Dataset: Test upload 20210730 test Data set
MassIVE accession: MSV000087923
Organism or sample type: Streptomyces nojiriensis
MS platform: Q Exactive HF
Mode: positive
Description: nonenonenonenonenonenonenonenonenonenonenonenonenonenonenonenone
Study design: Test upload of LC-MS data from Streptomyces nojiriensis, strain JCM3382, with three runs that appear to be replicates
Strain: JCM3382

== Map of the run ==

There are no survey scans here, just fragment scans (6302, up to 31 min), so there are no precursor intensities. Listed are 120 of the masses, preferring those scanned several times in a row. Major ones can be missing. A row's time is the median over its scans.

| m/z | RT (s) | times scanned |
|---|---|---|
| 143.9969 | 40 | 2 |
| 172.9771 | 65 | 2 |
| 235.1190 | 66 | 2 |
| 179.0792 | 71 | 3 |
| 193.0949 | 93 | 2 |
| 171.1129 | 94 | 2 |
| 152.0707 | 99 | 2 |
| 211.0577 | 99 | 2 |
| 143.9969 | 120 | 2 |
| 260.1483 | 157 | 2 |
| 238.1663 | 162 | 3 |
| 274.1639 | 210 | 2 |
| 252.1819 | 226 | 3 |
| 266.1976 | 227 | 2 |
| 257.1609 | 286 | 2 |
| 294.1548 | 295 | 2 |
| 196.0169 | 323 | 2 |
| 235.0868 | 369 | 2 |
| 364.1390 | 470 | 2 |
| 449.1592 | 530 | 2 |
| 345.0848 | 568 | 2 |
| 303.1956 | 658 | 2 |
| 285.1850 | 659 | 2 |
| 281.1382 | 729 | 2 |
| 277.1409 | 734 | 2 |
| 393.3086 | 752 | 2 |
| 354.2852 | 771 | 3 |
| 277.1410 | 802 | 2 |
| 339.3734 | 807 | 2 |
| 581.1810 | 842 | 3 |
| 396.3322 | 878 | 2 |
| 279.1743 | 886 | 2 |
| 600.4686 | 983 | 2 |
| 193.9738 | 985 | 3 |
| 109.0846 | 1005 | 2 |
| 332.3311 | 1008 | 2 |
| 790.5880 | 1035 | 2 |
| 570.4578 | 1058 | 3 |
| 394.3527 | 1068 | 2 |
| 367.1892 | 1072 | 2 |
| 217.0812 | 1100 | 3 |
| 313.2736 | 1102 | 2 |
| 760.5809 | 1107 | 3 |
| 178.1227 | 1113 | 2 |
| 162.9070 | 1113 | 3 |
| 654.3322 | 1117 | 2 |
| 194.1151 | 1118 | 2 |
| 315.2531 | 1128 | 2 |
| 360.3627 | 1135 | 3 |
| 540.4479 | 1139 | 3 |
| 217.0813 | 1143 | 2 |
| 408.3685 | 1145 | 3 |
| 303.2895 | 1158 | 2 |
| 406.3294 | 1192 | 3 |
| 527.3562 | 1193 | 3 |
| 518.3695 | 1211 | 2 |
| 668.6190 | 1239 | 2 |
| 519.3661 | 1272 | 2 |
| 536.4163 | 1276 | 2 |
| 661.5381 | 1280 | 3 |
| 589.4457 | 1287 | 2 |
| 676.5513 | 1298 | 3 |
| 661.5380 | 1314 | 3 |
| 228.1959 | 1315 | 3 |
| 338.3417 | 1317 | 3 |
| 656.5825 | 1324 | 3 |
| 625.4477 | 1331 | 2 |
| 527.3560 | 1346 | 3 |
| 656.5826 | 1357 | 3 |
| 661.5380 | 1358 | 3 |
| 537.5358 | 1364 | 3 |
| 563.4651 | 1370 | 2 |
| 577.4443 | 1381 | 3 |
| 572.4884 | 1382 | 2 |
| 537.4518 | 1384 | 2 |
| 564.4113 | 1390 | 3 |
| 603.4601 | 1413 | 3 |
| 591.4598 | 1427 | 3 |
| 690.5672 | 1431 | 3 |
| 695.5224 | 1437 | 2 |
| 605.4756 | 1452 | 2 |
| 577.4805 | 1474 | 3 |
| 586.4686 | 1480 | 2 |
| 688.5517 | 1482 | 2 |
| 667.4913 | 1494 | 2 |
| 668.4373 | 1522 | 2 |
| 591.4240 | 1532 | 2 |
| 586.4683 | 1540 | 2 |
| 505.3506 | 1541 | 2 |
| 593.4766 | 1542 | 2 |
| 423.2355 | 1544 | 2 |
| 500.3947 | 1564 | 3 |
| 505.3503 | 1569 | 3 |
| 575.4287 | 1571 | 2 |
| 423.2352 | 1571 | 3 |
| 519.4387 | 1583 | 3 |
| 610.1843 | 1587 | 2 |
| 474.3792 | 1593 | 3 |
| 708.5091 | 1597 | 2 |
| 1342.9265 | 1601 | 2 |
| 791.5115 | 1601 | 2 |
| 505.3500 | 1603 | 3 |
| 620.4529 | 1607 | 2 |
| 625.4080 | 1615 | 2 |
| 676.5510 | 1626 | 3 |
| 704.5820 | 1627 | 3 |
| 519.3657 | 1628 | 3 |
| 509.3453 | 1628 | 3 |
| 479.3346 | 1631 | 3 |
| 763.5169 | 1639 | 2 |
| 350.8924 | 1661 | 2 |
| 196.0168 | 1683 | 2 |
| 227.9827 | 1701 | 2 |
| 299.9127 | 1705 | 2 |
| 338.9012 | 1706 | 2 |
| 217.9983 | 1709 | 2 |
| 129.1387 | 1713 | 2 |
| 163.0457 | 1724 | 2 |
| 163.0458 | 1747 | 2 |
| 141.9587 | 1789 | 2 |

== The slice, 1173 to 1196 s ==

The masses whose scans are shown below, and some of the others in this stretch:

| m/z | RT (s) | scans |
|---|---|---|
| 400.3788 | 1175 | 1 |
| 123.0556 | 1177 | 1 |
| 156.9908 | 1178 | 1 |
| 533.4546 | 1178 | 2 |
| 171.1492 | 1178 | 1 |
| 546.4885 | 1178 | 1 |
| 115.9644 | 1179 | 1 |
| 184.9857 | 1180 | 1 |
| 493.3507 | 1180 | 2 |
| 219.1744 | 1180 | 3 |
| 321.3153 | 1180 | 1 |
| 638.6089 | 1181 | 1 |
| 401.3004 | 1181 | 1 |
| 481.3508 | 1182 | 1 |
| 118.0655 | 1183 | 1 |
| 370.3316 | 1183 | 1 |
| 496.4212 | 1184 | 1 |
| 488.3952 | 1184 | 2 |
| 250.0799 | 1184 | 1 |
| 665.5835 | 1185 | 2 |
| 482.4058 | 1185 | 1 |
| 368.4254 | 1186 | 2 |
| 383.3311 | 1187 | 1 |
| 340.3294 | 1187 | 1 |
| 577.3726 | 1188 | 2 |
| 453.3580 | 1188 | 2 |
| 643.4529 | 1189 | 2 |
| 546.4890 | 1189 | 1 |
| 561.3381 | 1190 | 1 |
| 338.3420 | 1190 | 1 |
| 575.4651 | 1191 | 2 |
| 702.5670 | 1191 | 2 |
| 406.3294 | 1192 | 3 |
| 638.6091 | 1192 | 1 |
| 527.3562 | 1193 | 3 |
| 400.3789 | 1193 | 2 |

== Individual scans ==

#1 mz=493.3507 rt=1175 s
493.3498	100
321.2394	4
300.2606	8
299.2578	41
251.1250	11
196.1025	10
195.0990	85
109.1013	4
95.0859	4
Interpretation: Tentative composition C27H50NaO6+.
Annotated peaks:
- 493.3498 precursor
- 299.2578 C18H35O3+
- 251.1250 C12H20NaO4+
- 195.0990 C9H16NaO3+
- 109.1013 C8H13+
- 95.0859 C7H11+

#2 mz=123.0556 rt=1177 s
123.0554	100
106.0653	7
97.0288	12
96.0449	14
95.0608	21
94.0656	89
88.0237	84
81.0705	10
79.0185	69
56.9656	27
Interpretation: Tentative composition C6H7N2O+.

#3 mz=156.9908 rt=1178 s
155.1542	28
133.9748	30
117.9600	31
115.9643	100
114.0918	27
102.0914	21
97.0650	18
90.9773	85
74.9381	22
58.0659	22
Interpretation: No confident formula. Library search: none.

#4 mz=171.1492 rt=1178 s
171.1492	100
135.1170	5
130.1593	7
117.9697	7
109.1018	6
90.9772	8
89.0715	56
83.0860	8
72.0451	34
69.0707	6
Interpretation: Tentatively 3-Cyclohexyl-1,1-dimethylurea, CN(C)C(=O)NC1CCCCC1 or a related isomer (C9H18N2O, [M+H]+). Estimated probability 0.54.
Ranked candidates for C9H18N2O [M+H]+:
- 3-Cyclohexyl-1,1-dimethylurea, CN(C)C(=O)NC1CCCCC1 (0.46)
- something else (0.54)
Annotated peaks:
- 171.1492 precursor
- 109.1018 C8H13+ loss of CH6N2O
- 89.0715 C3H9N2O+ loss of C6H10
- 83.0860 C6H11+ loss of C3H8N2O
- 72.0451 C3H6NO+ loss of C6H13N
- 69.0707 C5H9+

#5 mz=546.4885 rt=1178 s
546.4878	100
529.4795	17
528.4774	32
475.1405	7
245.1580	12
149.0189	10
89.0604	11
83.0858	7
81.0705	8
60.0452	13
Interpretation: Tentative composition C35H64NO3+. Estimated probability 0.81.
Annotated peaks:
- 546.4878 precursor
- 528.4774 C35H62NO2+ loss of H2O
- 83.0858 C6H11+
- 81.0705 C6H9+
- 60.0452 C2H6NO+

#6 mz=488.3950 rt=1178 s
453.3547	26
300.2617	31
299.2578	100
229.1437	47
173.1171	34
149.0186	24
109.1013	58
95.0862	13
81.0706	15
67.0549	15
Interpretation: Tentative composition C27H54NO6+.
Annotated peaks:
- 299.2578 C18H35O3+
- 229.1437 C12H21O4+
- 173.1171 C9H17O3+
- 109.1013 C8H13+
- 95.0862 C7H11+
- 81.0706 C6H9+
- 67.0549 C5H7+

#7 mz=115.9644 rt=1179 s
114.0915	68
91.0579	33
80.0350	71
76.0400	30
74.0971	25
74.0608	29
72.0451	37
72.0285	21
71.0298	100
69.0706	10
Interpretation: No confident formula. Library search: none.

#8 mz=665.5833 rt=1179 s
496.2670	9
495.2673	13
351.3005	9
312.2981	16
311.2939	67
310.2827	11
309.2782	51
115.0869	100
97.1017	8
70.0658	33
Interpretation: Tentative composition C40H77N2O5+.

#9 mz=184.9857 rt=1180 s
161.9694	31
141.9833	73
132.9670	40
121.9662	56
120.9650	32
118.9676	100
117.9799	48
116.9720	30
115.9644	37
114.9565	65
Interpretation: Likely inorganic or metal-containing ion. Estimated probability 0.80.

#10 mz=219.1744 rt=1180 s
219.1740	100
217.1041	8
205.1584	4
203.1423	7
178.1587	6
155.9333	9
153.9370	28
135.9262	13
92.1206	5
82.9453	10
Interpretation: Tentative composition C15H23O+. This spectrum alone may not be enough to confirm it.

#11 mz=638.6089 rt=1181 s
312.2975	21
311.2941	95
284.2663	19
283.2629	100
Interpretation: Tentative composition C40H80NO4+.

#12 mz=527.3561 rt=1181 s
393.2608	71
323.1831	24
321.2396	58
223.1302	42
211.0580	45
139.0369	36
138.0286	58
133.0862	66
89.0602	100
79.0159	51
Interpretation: Fragments with one fitting formula: 133.0862 C6H13O3+, 89.0602 C4H9O2+. No confident formula. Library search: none.

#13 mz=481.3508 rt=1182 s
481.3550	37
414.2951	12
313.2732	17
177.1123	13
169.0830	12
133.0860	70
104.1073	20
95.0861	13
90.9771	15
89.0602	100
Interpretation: Fragments with one fitting formula: 133.0860 C6H13O3+, 104.1073 C5H14NO+, 95.0861 C7H11+, 89.0602 C4H9O2+. No confident formula. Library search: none.

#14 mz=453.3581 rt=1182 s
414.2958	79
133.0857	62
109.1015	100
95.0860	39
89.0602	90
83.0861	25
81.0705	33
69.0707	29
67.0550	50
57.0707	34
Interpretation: Fragments with one fitting formula: 109.1015 C8H13+, 95.0860 C7H11+, 89.0602 C4H9O2+, 83.0861 C6H11+, 81.0705 C6H9+. No confident formula. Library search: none.

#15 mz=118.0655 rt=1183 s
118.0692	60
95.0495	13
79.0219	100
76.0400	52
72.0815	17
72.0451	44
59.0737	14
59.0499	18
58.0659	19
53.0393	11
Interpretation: Tentative composition C8H8N+. This spectrum alone may not be enough to confirm it.

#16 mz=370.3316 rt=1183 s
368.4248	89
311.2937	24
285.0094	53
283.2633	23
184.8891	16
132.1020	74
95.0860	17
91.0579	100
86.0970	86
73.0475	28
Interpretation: Ion formula C22H44NO3+; adduct and structure open.

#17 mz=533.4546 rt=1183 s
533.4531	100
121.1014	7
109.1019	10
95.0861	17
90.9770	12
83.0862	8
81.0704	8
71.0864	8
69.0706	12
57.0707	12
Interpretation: Fragments with one fitting formula: 121.1014 C9H13+, 95.0861 C7H11+, 81.0704 C6H9+. No confident formula. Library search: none.

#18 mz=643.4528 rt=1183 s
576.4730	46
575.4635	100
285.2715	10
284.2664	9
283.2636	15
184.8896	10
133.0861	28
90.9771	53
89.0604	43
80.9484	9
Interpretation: Fragments with one fitting formula: 133.0861 C6H13O3+. No confident formula. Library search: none.

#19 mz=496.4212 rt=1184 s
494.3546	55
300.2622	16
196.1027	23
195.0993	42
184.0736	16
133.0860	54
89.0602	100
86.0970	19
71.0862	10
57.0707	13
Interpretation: Tentative composition C26H58NO7+. Estimated probability 0.58.
Ranked candidates for C26H54O7 [M+NH4]+:
- 3,6,9,12,15,18-Hexaoxadotriacontan-1-ol, CCCCCCCCCCCCCCOCCOCCOCCOCCOCCOCCO (0.19)
- something else (0.81)
Annotated peaks:
- 71.0862 C5H11+
- 57.0707 C4H9+

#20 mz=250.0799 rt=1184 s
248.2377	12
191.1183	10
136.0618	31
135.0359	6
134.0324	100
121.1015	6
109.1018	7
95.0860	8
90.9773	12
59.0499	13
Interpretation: No confident formula. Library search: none.

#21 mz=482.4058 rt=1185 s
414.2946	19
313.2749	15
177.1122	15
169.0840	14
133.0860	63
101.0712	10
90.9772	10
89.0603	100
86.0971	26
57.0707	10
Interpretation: Tentative composition C25H56NO7+. This spectrum alone may not be enough to confirm it. Estimated probability 0.74.
Annotated peaks:
- 57.0707 C4H9+

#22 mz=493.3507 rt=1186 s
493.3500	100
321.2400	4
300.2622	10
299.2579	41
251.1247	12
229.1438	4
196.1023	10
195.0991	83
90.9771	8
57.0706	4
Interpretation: Tentative composition C27H50NaO6+.
Annotated peaks:
- 493.3500 precursor
- 321.2400 C18H34NaO3+
- 299.2579 C18H35O3+
- 229.1438 C12H21O4+
- 195.0991 C9H16NaO3+
- 57.0706 C4H9+

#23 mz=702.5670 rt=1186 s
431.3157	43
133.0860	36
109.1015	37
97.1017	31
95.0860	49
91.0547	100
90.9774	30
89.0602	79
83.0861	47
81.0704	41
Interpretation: Likely formula C43H72O6 ([M+NH4]+, ion C43H76NO6+). Estimated probability 0.75.
Annotated peaks:
- 431.3157 C27H43O4+
- 109.1015 C8H13+
- 97.1017 C7H13+
- 95.0860 C7H11+
- 91.0547 C7H7+
- 83.0861 C6H11+
- 81.0704 C6H9+

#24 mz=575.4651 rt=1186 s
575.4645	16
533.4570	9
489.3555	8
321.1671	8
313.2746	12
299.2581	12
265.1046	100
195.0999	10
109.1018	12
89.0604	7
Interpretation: Tentative composition C36H63O5+. This spectrum alone may not be enough to confirm it.

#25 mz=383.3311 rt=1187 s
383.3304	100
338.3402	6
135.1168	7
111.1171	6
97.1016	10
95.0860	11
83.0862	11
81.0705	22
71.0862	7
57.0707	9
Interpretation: Ion formula C27H43O+; adduct and structure open. This scan alone may not settle the call. Estimated probability 0.95.
Ranked candidates for C27H42O [M+H]+:
- CC(C)CCCC(C)C1CCC2C3=CC=C4CC(=O)CCC4(C)C3CCC21C (0.10)
- 3,5-cholestadien-7-one, CC(C)CCCC(C)C1CCC2C3C(=O)C=C4C=CCCC4(C)C3CCC12C (0.09)
- CC(C)CCCC(C)C1CCC2C3=CC(=O)C45CC4CCC5(C)C3CCC21C (0.05)
- something else (0.76)
Annotated peaks:
- 383.3304 precursor
- 135.1168 C10H15+
- 111.1171 C8H15+
- 97.1016 C7H13+
- 95.0860 C7H11+
- 83.0862 C6H11+
- 81.0705 C6H9+
- 71.0862 C5H11+
- 57.0707 C4H9+

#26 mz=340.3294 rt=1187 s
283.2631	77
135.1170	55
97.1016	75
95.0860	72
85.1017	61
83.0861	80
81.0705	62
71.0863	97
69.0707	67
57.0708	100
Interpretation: Fragments with one fitting formula: 135.1170 C10H15+, 97.1016 C7H13+, 95.0860 C7H11+, 85.1017 C6H13+, 83.0861 C6H11+, 81.0705 C6H9+. No confident formula. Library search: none.

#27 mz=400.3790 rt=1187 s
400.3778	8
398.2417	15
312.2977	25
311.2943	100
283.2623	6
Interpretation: Tentative composition C24H50NO3+. Estimated probability 0.86.
Ranked candidates for C24H50NO3 [M]+:
- 2-hydroxyethyl-dimethyl-(2-octadecanoyloxyethyl)azanium, CCCCCCCCCCCCCCCCCC(=O)OCC[N+](C)(C)CCO (0.45)
- something else (0.55)
Annotated peaks:
- 400.3778 precursor
- 311.2943 C20H39O2+ loss of C4H11NO

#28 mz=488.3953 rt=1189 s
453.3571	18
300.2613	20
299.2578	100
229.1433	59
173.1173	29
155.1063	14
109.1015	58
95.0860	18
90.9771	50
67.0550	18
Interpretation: Tentative composition C27H54NO6+.
Annotated peaks:
- 453.3571 C27H49O5+ loss of H2O + NH3
- 299.2578 C18H35O3+
- 229.1433 C12H21O4+
- 173.1173 C9H17O3+
- 155.1063 C9H15O2+
- 109.1015 C8H13+
- 95.0860 C7H11+
- 67.0550 C5H7+

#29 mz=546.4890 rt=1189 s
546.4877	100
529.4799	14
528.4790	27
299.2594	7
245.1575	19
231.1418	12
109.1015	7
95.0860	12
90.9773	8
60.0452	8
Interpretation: Tentative composition C35H64NO3+. Estimated probability 0.64.
Annotated peaks:
- 546.4877 precursor
- 528.4790 C35H62NO2+ loss of H2O
- 299.2594 C18H35O3+
- 109.1015 C8H13+
- 95.0860 C7H11+
- 60.0452 C2H6NO+

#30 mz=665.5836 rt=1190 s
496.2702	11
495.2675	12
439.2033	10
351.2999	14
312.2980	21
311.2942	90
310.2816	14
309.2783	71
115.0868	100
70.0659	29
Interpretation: Tentative composition C40H77N2O5+. Estimated probability 0.51.
Annotated peaks:
- 311.2942 C20H39O2+
- 115.0868 C5H11N2O+
- 70.0659 C4H8N+

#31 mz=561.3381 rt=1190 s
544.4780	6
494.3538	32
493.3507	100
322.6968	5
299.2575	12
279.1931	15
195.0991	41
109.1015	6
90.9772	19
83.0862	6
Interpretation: Fragments with one fitting formula: 109.1015 C8H13+, 83.0862 C6H11+. No confident formula. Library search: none.

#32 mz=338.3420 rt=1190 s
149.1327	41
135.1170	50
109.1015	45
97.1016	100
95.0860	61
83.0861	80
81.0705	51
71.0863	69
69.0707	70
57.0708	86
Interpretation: Ion formula C22H44NO+; adduct and structure open. Estimated probability 1.00.
Annotated peaks:
- 149.1327 C11H17+
- 135.1170 C10H15+
- 109.1015 C8H13+
- 97.1016 C7H13+
- 95.0860 C7H11+
- 83.0861 C6H11+
- 81.0705 C6H9+
- 71.0863 C5H11+
- 69.0707 C5H9+
- 57.0708 C4H9+

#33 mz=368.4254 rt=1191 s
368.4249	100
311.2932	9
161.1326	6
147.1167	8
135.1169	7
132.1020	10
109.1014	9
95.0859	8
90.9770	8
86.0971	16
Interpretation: Tentative composition C25H54N+. This spectrum alone may not be enough to confirm it.

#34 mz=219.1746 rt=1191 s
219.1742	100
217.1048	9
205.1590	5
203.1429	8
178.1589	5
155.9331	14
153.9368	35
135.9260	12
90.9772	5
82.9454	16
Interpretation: Tentative composition C15H23O+. This spectrum alone may not be enough to confirm it.

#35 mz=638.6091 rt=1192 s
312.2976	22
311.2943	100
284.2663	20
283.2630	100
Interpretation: Tentative composition C40H80NO4+. Estimated probability 0.85.
Annotated peaks:
- 311.2943 C20H39O2+
- 283.2630 C18H35O2+

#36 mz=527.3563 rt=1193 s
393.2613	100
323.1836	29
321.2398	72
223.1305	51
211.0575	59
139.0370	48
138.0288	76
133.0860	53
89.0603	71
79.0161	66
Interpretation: Fragments with one fitting formula: 133.0860 C6H13O3+, 89.0603 C4H9O2+. Tentative formulas, best first: C27H52NaO8+, score 0.13. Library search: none.

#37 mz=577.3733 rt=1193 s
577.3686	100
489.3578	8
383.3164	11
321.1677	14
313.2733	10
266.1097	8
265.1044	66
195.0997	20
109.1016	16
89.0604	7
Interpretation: Fragments with one fitting formula: 109.1016 C8H13+. No confident formula. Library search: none.

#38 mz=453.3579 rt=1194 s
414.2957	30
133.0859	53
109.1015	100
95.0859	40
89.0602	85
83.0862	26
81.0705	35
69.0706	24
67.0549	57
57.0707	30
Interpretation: Fragments with one fitting formula: 133.0859 C6H13O3+, 109.1015 C8H13+, 95.0859 C7H11+, 89.0602 C4H9O2+, 81.0705 C6H9+. No confident formula. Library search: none.

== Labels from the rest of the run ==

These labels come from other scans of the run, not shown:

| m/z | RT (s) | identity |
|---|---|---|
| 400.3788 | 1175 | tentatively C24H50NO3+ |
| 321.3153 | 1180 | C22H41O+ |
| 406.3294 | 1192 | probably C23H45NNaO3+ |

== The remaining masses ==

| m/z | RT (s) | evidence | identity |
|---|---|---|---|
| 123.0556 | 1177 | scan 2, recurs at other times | tentatively C6H7N2O+ (perhaps background, or a peak's tail) |
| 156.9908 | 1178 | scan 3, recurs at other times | unlabelled (perhaps background, or a peak's tail) |
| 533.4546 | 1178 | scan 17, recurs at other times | unlabelled (perhaps background, or a peak's tail) |
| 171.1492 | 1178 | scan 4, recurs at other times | tentatively 3-Cyclohexyl-1,1-dimethylurea or an isomer, C9H18N2O [M+H]+ (perhaps background, or a peak's tail) |
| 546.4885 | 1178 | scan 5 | tentatively C35H64NO3+ |
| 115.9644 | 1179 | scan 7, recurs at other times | unlabelled (perhaps background, or a peak's tail) |
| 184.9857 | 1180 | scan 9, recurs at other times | probably an inorganic or metal-containing ion (perhaps background, or a peak's tail) |
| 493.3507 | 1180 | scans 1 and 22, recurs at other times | tentatively C27H50NaO6+ (perhaps background, or a peak's tail) |
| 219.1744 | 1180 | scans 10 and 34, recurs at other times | tentatively C15H23O+ (perhaps background, or a peak's tail) |
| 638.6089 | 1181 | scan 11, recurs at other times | tentatively C40H80NO4+ (perhaps background, or a peak's tail) |
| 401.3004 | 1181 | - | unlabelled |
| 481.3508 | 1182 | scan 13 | unlabelled |
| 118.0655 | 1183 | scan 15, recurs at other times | tentatively C8H8N+ (perhaps background, or a peak's tail) |
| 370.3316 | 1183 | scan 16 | probably C22H44NO3+ |
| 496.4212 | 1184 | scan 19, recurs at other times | tentatively C26H58NO7+ (perhaps background, or a peak's tail) |
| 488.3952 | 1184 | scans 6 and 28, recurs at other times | tentatively C27H54NO6+ (perhaps background, or a peak's tail) |
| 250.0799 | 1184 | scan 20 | unlabelled |
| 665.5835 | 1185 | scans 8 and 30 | tentatively C40H77N2O5+ |
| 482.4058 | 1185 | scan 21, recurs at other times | tentatively C25H56NO7+ (perhaps background, or a peak's tail) |
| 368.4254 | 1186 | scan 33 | tentatively C25H54N+ |
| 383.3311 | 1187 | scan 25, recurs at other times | probably C27H43O+ (perhaps background, or a peak's tail) |
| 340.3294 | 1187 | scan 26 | unlabelled |
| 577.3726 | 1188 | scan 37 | unlabelled |
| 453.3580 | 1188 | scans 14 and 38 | unlabelled |
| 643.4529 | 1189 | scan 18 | unlabelled |
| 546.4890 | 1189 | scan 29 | tentatively C35H64NO3+ |
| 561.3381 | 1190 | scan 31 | unlabelled |
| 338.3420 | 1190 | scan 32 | C22H44NO+ |
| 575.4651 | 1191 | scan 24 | tentatively C36H63O5+ |
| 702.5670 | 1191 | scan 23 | probably C43H72O6 [M+NH4]+ |
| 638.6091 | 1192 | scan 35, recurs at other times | tentatively C40H80NO4+ (perhaps background, or a peak's tail) |
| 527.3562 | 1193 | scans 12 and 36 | unlabelled |
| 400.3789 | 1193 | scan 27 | tentatively C24H50NO3+ |